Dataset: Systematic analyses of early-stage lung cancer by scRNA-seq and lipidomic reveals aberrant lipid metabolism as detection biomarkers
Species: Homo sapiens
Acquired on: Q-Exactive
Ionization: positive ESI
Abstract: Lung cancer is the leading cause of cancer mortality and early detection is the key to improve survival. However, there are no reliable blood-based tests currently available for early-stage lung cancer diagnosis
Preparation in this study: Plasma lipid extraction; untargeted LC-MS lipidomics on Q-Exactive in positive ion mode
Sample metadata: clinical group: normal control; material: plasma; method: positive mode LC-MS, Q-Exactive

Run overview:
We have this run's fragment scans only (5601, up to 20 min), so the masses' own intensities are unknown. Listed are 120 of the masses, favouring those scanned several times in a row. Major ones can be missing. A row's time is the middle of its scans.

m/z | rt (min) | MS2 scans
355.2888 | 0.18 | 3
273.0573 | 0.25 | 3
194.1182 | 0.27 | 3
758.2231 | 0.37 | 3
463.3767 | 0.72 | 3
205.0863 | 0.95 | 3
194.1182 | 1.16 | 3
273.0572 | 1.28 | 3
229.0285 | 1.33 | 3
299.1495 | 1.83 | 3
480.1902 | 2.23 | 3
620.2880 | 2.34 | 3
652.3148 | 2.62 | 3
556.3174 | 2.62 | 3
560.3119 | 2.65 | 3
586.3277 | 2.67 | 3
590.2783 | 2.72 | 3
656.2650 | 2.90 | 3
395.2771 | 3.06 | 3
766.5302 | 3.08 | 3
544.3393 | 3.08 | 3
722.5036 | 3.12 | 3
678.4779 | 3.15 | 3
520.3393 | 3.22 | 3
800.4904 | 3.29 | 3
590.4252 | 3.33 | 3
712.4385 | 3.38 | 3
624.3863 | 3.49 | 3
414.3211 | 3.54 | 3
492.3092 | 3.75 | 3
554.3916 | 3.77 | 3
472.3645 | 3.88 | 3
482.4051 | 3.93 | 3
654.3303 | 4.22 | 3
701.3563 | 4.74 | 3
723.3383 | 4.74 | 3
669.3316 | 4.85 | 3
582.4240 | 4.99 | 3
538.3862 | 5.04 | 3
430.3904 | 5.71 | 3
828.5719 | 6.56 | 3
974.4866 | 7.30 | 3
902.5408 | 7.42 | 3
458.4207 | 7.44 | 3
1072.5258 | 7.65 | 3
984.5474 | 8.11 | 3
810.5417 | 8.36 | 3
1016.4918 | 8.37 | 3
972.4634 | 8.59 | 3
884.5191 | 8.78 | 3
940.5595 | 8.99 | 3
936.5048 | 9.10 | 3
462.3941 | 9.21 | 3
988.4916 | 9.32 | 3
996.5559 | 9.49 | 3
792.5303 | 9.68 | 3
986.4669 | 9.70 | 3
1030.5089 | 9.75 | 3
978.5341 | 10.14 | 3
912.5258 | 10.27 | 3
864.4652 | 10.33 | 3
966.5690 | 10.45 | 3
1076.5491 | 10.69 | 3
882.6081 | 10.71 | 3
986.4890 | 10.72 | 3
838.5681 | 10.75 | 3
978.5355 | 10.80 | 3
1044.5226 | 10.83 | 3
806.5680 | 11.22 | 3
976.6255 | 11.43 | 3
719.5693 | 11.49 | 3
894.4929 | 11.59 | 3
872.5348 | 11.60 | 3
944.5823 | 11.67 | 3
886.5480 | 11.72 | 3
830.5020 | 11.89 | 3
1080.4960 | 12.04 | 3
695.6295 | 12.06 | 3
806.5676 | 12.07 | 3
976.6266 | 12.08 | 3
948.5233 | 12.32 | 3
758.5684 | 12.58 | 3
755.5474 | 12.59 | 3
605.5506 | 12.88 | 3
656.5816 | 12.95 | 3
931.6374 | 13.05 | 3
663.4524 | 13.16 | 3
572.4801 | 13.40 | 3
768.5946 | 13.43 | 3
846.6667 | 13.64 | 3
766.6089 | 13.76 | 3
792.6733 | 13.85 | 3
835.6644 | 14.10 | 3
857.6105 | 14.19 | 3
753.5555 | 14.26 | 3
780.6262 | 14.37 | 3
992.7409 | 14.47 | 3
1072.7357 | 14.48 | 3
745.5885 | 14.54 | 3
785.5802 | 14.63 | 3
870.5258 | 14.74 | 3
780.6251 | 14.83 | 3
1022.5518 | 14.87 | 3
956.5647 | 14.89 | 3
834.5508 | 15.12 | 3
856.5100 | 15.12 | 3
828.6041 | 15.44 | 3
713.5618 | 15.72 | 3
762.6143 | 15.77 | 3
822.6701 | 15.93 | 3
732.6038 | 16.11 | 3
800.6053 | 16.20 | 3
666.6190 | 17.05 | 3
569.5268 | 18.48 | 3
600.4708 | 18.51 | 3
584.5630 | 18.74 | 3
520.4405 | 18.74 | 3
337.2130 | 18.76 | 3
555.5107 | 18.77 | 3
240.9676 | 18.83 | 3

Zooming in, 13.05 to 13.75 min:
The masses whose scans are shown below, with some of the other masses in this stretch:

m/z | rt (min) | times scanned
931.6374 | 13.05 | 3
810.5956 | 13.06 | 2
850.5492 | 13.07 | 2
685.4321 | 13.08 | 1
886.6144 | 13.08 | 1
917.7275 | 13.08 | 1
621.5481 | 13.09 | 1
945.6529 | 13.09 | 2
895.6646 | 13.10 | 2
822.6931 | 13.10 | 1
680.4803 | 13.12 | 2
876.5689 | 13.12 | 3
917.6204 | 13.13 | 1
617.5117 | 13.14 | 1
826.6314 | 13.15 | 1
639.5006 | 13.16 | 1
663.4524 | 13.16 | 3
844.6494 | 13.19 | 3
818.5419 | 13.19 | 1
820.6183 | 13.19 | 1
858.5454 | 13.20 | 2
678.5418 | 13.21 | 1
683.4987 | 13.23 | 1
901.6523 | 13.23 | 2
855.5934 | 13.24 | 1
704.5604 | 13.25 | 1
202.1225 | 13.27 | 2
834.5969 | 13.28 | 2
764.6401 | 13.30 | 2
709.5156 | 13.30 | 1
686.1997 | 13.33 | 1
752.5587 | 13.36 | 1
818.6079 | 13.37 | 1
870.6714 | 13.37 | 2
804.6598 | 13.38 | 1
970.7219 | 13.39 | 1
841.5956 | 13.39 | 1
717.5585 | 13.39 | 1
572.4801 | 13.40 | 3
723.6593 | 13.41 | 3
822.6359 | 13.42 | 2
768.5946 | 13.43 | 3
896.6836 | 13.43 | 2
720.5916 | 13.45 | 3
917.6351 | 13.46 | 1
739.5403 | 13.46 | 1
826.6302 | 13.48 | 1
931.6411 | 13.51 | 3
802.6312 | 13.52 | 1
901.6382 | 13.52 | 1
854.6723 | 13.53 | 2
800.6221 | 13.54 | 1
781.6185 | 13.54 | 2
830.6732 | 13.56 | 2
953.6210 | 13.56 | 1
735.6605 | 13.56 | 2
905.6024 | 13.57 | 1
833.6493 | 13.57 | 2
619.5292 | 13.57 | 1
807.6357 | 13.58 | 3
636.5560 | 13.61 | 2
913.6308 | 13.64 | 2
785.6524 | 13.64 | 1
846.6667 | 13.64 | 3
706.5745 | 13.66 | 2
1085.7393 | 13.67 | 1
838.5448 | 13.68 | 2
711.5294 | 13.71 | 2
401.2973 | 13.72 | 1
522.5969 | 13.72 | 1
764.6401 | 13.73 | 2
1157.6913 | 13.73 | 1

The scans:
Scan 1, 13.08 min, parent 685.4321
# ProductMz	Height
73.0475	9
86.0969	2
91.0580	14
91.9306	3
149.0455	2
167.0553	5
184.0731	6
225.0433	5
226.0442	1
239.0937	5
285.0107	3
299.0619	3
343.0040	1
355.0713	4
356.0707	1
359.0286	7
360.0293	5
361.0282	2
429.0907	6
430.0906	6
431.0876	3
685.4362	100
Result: Reads as siloxane background ion. Confidence 0.95.

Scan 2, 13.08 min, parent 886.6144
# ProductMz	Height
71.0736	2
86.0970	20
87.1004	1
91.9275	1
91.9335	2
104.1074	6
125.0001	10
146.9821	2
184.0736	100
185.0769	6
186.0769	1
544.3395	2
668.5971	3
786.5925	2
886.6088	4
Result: Ion C48H89NO11P+, likely [M+H]+ of C48H88NO11P; structure open. Confidence 0.87. Likely class: Glycerophospholipids. A better scan would help confirm this.
Possible structures for C48H88NO11P [M+H]+ (probability): 0.05 CCCCCC=CCC(O)C(O)CCCCCCCC(=O)OCC(COP(=O)([O-])OCC[N+](C)(C)C)OC(=O)CCCCCCCCCCc1oc(CCCCC)c(C)c1C; 0.04 CCCCCC=CCC=CCCCCCCCCCC(=O)OC(COC(=O)CCCCCCC1C(O)CC(O)C1C=CC(O)CCCCC)COP(=O)([O-])OCC[N+](C)(C)C; 0.04 CCCCCC=CCC=CCCCCCCCCCC(=O)OCC(COP(=O)([O-])OCC[N+](C)(C)C)OC(=O)CCCCCCC1C(O)CC(O)C1C=CC(O)CCCCC; 0.03 CCCCCC=CCC(O)C(O)CCCCCCCC(=O)OC(COC(=O)CCCCCCCCCCc1oc(CCCCC)c(C)c1C)COP(=O)([O-])OCC[N+](C)(C)C; 0.84 other
Assigned peaks: 125.0001 C2H6O4P+; 104.1074 C5H14NO+; 86.0970 C5H12N+

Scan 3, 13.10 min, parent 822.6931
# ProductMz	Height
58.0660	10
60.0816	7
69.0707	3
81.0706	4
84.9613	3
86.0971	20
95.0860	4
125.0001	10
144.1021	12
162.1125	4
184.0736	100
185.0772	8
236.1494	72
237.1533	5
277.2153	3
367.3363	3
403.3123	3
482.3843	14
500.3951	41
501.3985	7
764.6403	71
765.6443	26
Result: Small ions: 86.0971 C5H12N+, 60.0816 C3H10N+, 58.0660 C3H8N+. Formula: undetermined. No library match.

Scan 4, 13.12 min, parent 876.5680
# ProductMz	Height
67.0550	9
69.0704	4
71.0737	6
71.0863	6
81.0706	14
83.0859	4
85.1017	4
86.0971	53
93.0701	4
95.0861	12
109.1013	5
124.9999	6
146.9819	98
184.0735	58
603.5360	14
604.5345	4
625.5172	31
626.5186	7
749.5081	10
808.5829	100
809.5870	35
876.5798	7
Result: Small ions: 95.0861 C7H11+, 86.0971 C5H12N+, 81.0706 C6H9+, 71.0863 C5H11+, 67.0550 C5H7+. Formula: undetermined. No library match.

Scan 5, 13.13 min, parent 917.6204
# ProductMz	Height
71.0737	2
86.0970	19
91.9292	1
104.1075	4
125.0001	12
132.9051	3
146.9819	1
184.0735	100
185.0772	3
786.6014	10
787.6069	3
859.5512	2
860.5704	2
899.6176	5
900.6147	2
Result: Ion C48H90N2O12P+, likely [M+H]+ of C48H89N2O12P; structure open. Confidence 0.80. Likely class: Glycerophospholipids.
Possible structures for C48H89N2O12P [M+H]+ (probability): 0.10 CCCCCC(O)C=CC1C(O)CC(O)C1CC(=O)CCCCC(=O)OC(COC(=O)CCCCCCCCCC=CCCCCCCCCN)COP(=O)([O-])OCC[N+](C)(C)C (in silico); 0.90 other
Assigned peaks: 899.6176 C48H88N2O11P+; 786.6014 C44H85NO8P+; 125.0001 C2H6O4P+; 86.0970 C5H12N+

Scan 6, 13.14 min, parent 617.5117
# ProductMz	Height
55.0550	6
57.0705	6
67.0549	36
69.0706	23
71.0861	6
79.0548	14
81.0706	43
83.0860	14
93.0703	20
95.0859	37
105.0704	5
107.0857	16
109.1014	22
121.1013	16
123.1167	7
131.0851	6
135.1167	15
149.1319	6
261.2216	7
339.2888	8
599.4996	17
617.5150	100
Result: Tentative composition C39H69O5+.
Assigned peaks: 617.5150 C39H69O5+ (precursor); 339.2888 C21H39O3+; 261.2216 C18H29O+; 135.1167 C10H15+; 131.0851 C10H11+; 123.1167 C9H15+; 121.1013 C9H13+; 109.1014 C8H13+; 107.0857 C8H11+; 105.0704 C8H9+; 95.0859 C7H11+; 93.0703 C7H9+; 83.0860 C6H11+; 81.0706 C6H9+; 79.0548 C6H7+; 71.0861 C5H11+; 69.0706 C5H9+; 67.0549 C5H7+; 57.0705 C4H9+; 55.0550 C4H7+

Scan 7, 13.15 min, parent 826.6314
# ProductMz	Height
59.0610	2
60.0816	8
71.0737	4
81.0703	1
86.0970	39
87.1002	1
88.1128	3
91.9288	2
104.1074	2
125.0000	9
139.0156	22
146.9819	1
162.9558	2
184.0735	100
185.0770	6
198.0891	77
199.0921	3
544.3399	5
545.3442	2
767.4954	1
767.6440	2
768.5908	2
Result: Tentative composition C47H89NO8P+. Confidence 0.82. Likely class: Glycerophospholipids.
Assigned peaks: 544.3399 C28H51NO7P+; 198.0891 C6H17NO4P+; 139.0156 C3H8O4P+; 125.0000 C2H6O4P+; 86.0970 C5H12N+; 60.0816 C3H10N+

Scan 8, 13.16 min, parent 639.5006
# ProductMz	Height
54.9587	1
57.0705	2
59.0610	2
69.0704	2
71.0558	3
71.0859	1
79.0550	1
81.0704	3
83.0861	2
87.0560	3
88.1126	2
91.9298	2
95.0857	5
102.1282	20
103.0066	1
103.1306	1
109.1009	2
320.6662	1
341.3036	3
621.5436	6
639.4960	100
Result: Small ions: 102.1282 C6H16N+, 95.0857 C7H11+, 88.1126 C5H14N+, 87.0560 C3H7N2O+, 83.0861 C6H11+, 81.0704 C6H9+, 79.0550 C6H7+, 71.0859 C5H11+, 69.0704 C5H9+, 59.0610 C2H7N2+, 57.0705 C4H9+. Formula: undetermined. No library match.

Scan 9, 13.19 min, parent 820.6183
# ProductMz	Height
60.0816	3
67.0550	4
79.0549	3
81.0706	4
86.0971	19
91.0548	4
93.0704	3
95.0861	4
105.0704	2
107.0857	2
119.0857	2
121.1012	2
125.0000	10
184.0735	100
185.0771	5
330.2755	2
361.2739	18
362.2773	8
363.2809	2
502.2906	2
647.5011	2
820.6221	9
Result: ether phosphatidylcholine; PC O-40:6; C48H86NO7P; [M+H]+.
Assigned peaks: 820.6221 C48H87NO7P+ (precursor); 361.2739 C23H37O3+; 125.0000 C2H6O4P+; 86.0971 C5H12N+; 81.0706 C6H9+

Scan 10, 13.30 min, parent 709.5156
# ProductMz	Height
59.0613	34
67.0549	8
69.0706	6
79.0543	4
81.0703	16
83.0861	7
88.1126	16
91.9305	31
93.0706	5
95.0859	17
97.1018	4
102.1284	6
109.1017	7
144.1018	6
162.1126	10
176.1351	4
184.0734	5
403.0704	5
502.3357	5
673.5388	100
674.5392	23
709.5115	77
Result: Tentative composition C39H75NaO7P+. This ion alone may not settle the call. Much of the strong signal is not assigned to this ion.

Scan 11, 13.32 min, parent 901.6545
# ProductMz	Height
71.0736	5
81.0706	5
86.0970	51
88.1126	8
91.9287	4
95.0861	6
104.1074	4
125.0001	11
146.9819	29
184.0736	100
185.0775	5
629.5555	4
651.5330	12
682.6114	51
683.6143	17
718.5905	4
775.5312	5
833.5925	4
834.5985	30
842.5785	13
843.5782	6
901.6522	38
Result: Small ions: 95.0861 C7H11+, 88.1126 C5H14N+, 86.0970 C5H12N+. Formula: undetermined. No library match.

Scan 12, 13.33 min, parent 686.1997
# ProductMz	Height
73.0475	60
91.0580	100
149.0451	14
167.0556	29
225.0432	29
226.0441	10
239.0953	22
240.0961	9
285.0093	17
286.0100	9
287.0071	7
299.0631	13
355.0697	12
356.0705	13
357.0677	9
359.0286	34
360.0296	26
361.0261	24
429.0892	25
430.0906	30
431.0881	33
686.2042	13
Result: Reads as siloxane background ion. Confidence 0.95.

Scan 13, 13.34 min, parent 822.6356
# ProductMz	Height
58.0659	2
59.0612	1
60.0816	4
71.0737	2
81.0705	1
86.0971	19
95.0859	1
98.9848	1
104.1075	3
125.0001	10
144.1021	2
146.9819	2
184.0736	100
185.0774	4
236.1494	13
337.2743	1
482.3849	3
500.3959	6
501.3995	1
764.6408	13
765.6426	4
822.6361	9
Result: Probably PC O-40:5, C48H88NO7P, as [M+H]+. Confidence 0.87.
Assigned peaks: 822.6361 C48H89NO7P+ (precursor); 125.0001 C2H6O4P+; 86.0971 C5H12N+; 60.0816 C3H10N+

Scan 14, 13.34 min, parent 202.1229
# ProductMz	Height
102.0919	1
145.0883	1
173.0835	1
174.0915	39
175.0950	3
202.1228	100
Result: Tentatively 6-ethoxy-2,4-dimethylquinoline, CCOc1ccc2nc(C)cc(C)c2c1 (C13H15NO, [M+H]+). Confidence 0.67. Likely class: Quinolines and derivatives.
Possible structures for C13H15NO [M+H]+ (probability): 0.67 6-ethoxy-2,4-dimethylquinoline, CCOc1ccc2nc(C)cc(C)c2c1; 0.33 other
Assigned peaks: 202.1228 C13H16NO+ (precursor); 174.0915 C11H12NO+

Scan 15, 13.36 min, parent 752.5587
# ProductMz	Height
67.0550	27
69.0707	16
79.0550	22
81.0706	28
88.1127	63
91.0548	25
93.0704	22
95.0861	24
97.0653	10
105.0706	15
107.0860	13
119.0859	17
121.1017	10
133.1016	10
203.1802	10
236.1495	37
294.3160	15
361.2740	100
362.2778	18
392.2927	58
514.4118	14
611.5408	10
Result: A weak lead: PE O-38:5, C43H78NO7P, [M+H]+. Confidence 0.53.
Assigned peaks: 611.5408 C41H71O3+; 392.2927 C20H43NO4P+; 361.2740 C23H37O3+; 294.3160 C20H40N+; 203.1802 C15H23+; 133.1016 C10H13+; 121.1017 C9H13+; 119.0859 C9H11+; 107.0860 C8H11+; 105.0706 C8H9+; 97.0653 C6H9O+; 95.0861 C7H11+; 93.0704 C7H9+; 91.0548 C7H7+; 88.1127 C5H14N+; 81.0706 C6H9+; 79.0550 C6H7+; 69.0707 C5H9+; 67.0550 C5H7+

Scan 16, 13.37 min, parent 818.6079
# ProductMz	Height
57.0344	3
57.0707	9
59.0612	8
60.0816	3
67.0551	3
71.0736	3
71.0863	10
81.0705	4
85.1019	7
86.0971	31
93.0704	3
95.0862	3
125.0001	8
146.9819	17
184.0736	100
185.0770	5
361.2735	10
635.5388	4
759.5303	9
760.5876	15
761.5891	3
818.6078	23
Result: A weak lead: PC O-40:7, C48H84NO7P, [M+H]+. A better scan would help confirm this. Confidence 0.69.
Assigned peaks: 818.6078 C48H85NO7P+ (precursor); 759.5303 C45H76O7P+; 361.2735 C23H37O3+; 125.0001 C2H6O4P+; 86.0971 C5H12N+; 85.1019 C6H13+; 71.0863 C5H11+; 57.0707 C4H9+

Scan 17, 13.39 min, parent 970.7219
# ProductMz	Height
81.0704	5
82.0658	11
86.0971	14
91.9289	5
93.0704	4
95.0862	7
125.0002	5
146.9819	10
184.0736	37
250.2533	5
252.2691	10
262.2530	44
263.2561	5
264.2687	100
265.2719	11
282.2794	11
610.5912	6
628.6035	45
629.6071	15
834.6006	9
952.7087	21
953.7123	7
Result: Small ions: 95.0862 C7H11+, 86.0971 C5H12N+, 82.0658 C5H8N+, 81.0704 C6H9+. Formula: undetermined. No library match.

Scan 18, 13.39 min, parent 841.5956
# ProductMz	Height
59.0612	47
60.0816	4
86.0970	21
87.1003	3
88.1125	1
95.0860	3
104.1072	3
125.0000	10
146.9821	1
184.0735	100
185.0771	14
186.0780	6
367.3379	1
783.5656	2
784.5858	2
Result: Small ions: 86.0970 C5H12N+, 59.0612 C2H7N2+. Formula: undetermined. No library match.

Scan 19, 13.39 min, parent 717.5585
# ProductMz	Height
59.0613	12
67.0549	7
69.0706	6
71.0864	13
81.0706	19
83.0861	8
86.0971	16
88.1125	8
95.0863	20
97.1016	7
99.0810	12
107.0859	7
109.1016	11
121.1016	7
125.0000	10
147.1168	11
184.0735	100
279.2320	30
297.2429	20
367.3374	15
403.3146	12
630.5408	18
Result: Small ions: 121.1016 C9H13+, 109.1016 C8H13+, 107.0859 C8H11+, 97.1016 C7H13+, 95.0863 C7H11+, 88.1125 C5H14N+, 86.0971 C5H12N+, 83.0861 C6H11+, 81.0706 C6H9+, 71.0864 C5H11+, 69.0706 C5H9+, 67.0549 C5H7+, 59.0613 C2H7N2+. Formula: undetermined. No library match.

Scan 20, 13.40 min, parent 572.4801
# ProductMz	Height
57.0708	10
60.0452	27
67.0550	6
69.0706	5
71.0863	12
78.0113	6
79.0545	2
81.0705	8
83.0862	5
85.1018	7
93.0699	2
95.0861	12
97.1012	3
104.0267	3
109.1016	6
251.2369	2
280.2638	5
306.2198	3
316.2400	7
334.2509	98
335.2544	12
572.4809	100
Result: Small ions: 109.1016 C8H13+, 95.0861 C7H11+, 85.1018 C6H13+, 81.0705 C6H9+, 71.0863 C5H11+, 69.0706 C5H9+, 67.0550 C5H7+, 60.0452 C2H6NO+, 57.0708 C4H9+. Formula candidates: C33H67NO4P+ 0.24. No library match.

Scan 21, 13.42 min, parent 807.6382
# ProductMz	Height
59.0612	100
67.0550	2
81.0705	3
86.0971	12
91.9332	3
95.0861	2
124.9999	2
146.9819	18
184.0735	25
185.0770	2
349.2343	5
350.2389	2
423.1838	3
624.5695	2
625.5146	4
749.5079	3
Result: Ion C45H89N2NaO6P+, likely [M+Na]+ of C45H89N2O6P; structure open. Confidence 0.71.
Assigned peaks: 86.0971 C5H12N+; 59.0612 C2H7N2+

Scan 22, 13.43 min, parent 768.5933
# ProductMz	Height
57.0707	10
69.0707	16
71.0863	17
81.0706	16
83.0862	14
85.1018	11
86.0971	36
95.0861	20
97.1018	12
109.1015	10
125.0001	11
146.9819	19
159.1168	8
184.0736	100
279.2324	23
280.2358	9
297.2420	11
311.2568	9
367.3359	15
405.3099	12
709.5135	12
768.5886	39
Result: Tentative composition C44H83NO7P+. Confidence 0.90. Likely class: Glycerophospholipids. A better scan would help confirm this.
Assigned peaks: 768.5886 C44H83NO7P+ (precursor); 367.3359 C27H43+; 297.2420 C18H33O3+; 279.2324 C18H31O2+; 159.1168 C12H15+; 125.0001 C2H6O4P+; 109.1015 C8H13+; 97.1018 C7H13+; 95.0861 C7H11+; 86.0971 C5H12N+; 85.1018 C6H13+; 83.0862 C6H11+; 81.0706 C6H9+; 71.0863 C5H11+; 69.0707 C5H9+; 57.0707 C4H9+

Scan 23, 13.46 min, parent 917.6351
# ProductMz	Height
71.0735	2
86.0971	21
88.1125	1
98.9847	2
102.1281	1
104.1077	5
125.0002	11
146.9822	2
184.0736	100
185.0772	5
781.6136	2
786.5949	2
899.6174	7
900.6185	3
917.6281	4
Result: Small ions: 104.1077 C5H14NO+, 86.0971 C5H12N+. Formula: undetermined. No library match.

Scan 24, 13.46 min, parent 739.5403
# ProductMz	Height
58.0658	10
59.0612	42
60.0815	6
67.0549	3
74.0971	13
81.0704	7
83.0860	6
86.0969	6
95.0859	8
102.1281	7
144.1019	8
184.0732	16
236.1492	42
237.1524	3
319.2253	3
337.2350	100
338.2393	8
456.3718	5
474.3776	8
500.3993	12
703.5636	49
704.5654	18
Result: Precursor loses HCl to 703.5636. Small ions: 102.1281 C6H16N+, 95.0859 C7H11+, 86.0969 C5H12N+, 83.0860 C6H11+, 81.0704 C6H9+, 74.0971 C4H12N+, 60.0815 C3H10N+, 59.0612 C2H7N2+, 58.0658 C3H8N+. Formula: undetermined. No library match.

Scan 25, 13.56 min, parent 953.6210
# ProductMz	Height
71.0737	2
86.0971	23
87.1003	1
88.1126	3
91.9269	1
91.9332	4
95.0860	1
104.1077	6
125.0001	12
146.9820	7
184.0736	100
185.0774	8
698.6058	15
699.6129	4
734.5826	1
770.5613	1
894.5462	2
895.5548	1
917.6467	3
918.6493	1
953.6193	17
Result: Small ions: 104.1077 C5H14NO+, 86.0971 C5H12N+. Formula: undetermined. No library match.

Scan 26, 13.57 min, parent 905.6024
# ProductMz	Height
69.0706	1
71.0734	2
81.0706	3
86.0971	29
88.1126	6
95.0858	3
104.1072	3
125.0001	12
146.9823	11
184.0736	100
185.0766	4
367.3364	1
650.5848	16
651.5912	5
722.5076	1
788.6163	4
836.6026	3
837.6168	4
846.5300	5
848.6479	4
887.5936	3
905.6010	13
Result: Small ions: 88.1126 C5H14N+, 86.0971 C5H12N+. Formula: undetermined. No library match.

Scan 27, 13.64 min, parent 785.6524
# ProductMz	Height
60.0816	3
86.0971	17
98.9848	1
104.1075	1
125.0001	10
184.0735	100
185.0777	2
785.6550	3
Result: This mass peaks at the same time as that of scan 21, and the two masses fit one molecule, C45H89N2O6P, as [M+Na]+ there and [M+H]+ here. [M+H]+ of SM 40:2;O2, C45H89N2O6P (rule-based lipid annotation).
Assigned peaks: 785.6550 C45H90N2O6P+ (precursor); 125.0001 C2H6O4P+; 86.0971 C5H12N+

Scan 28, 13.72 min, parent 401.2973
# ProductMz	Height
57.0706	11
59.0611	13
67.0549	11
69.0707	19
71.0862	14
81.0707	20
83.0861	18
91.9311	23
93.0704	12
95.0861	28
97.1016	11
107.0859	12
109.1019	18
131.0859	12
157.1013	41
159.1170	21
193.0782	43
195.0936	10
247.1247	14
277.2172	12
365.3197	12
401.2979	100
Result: Small ions: 159.1170 C12H15+, 157.1013 C12H13+, 131.0859 C10H11+, 109.1019 C8H13+, 107.0859 C8H11+, 97.1016 C7H13+, 95.0861 C7H11+, 93.0704 C7H9+, 83.0861 C6H11+, 81.0707 C6H9+, 71.0862 C5H11+, 69.0707 C5H9+, 67.0549 C5H7+, 59.0611 C2H7N2+, 57.0706 C4H9+. Formula: undetermined. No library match.

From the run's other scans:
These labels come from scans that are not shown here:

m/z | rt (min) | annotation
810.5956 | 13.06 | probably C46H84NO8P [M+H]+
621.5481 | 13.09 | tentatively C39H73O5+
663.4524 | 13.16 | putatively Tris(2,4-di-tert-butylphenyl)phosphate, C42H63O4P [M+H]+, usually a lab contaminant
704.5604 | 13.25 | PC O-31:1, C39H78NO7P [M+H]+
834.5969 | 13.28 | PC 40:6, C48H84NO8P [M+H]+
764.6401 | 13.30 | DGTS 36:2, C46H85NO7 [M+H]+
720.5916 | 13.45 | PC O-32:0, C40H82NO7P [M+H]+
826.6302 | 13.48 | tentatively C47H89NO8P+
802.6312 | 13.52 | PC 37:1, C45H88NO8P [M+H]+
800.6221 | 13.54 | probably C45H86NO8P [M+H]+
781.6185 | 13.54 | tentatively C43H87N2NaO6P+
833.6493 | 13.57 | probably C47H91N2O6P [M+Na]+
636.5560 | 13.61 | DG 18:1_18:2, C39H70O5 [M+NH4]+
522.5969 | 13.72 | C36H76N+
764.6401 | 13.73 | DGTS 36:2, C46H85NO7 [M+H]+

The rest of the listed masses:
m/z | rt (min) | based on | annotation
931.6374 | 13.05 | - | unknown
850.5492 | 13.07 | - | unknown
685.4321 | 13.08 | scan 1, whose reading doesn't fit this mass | unknown
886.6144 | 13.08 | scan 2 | probably C48H88NO11P [M+H]+
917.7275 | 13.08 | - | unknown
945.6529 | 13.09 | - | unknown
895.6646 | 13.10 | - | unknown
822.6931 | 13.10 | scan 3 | unknown
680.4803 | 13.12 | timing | probably [M+NH4]+ of the molecule that gives 663.4524 (putatively Tris(2,4-di-tert-butylphenyl)phosphate), usually a lab contaminant
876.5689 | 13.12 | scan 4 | unknown
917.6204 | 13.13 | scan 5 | probably C48H89N2O12P [M+H]+
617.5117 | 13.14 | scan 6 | tentatively C39H69O5+
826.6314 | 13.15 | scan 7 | tentatively C47H89NO8P+
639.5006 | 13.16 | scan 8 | unknown
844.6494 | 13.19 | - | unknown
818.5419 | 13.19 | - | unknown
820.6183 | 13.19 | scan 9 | PC O-40:6, C48H86NO7P [M+H]+
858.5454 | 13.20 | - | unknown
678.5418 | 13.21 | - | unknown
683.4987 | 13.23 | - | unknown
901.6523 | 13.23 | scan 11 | unknown
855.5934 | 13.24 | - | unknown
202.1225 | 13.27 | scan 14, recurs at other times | tentatively 6-ethoxy-2,4-dimethylquinoline, C13H15NO [M+H]+ (perhaps background, or a peak's tail)
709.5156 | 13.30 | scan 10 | tentatively C39H75NaO7P+ (the spectrum may be mixed)
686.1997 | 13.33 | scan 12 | probably a siloxane background ion
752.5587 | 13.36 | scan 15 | tentatively PE O-38:5, C43H78NO7P [M+H]+
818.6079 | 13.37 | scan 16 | tentatively PC O-40:7, C48H84NO7P [M+H]+
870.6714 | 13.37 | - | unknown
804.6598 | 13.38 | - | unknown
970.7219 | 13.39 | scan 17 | unknown
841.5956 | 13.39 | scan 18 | unknown
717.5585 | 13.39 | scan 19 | unknown
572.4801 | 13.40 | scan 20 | unknown
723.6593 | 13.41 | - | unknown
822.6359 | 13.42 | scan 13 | likely PC O-40:5, C48H88NO7P [M+H]+
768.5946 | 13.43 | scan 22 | tentatively C44H83NO7P+
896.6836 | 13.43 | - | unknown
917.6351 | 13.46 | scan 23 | unknown
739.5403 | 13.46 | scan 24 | unknown
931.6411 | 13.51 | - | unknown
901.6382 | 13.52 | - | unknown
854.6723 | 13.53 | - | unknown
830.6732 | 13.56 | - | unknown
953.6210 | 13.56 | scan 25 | unknown
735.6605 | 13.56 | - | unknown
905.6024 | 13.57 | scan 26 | unknown
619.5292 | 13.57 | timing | probably [M+H]+ of the molecule that gives 636.5560 (DG 18:1_18:2)
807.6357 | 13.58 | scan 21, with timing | probably [M+Na]+ of the molecule that gives 785.6524 (SM 40:2;O2)
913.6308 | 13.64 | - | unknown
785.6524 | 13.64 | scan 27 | SM 40:2;O2, C45H89N2O6P [M+H]+
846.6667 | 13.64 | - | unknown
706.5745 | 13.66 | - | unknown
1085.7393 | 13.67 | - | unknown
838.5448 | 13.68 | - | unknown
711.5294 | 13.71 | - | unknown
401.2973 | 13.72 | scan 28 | unknown
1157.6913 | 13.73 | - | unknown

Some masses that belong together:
- At 13.16 min, 2 masses probably come from one molecule, putatively Tris(2,4-di-tert-butylphenyl)phosphate (C42H63O4P), usually a lab contaminant: 663.4524 [M+H]+ and 680.4803 [M+NH4]+.
- At 13.61 min, 2 masses probably come from one molecule, DG 18:1_18:2 (C39H70O5): 636.5560 [M+NH4]+ and 619.5292 [M+H]+.
- At 13.64 min, 2 masses probably come from one molecule, SM 40:2;O2 (C45H89N2O6P): 785.6524 [M+H]+ and 807.6357 [M+Na]+.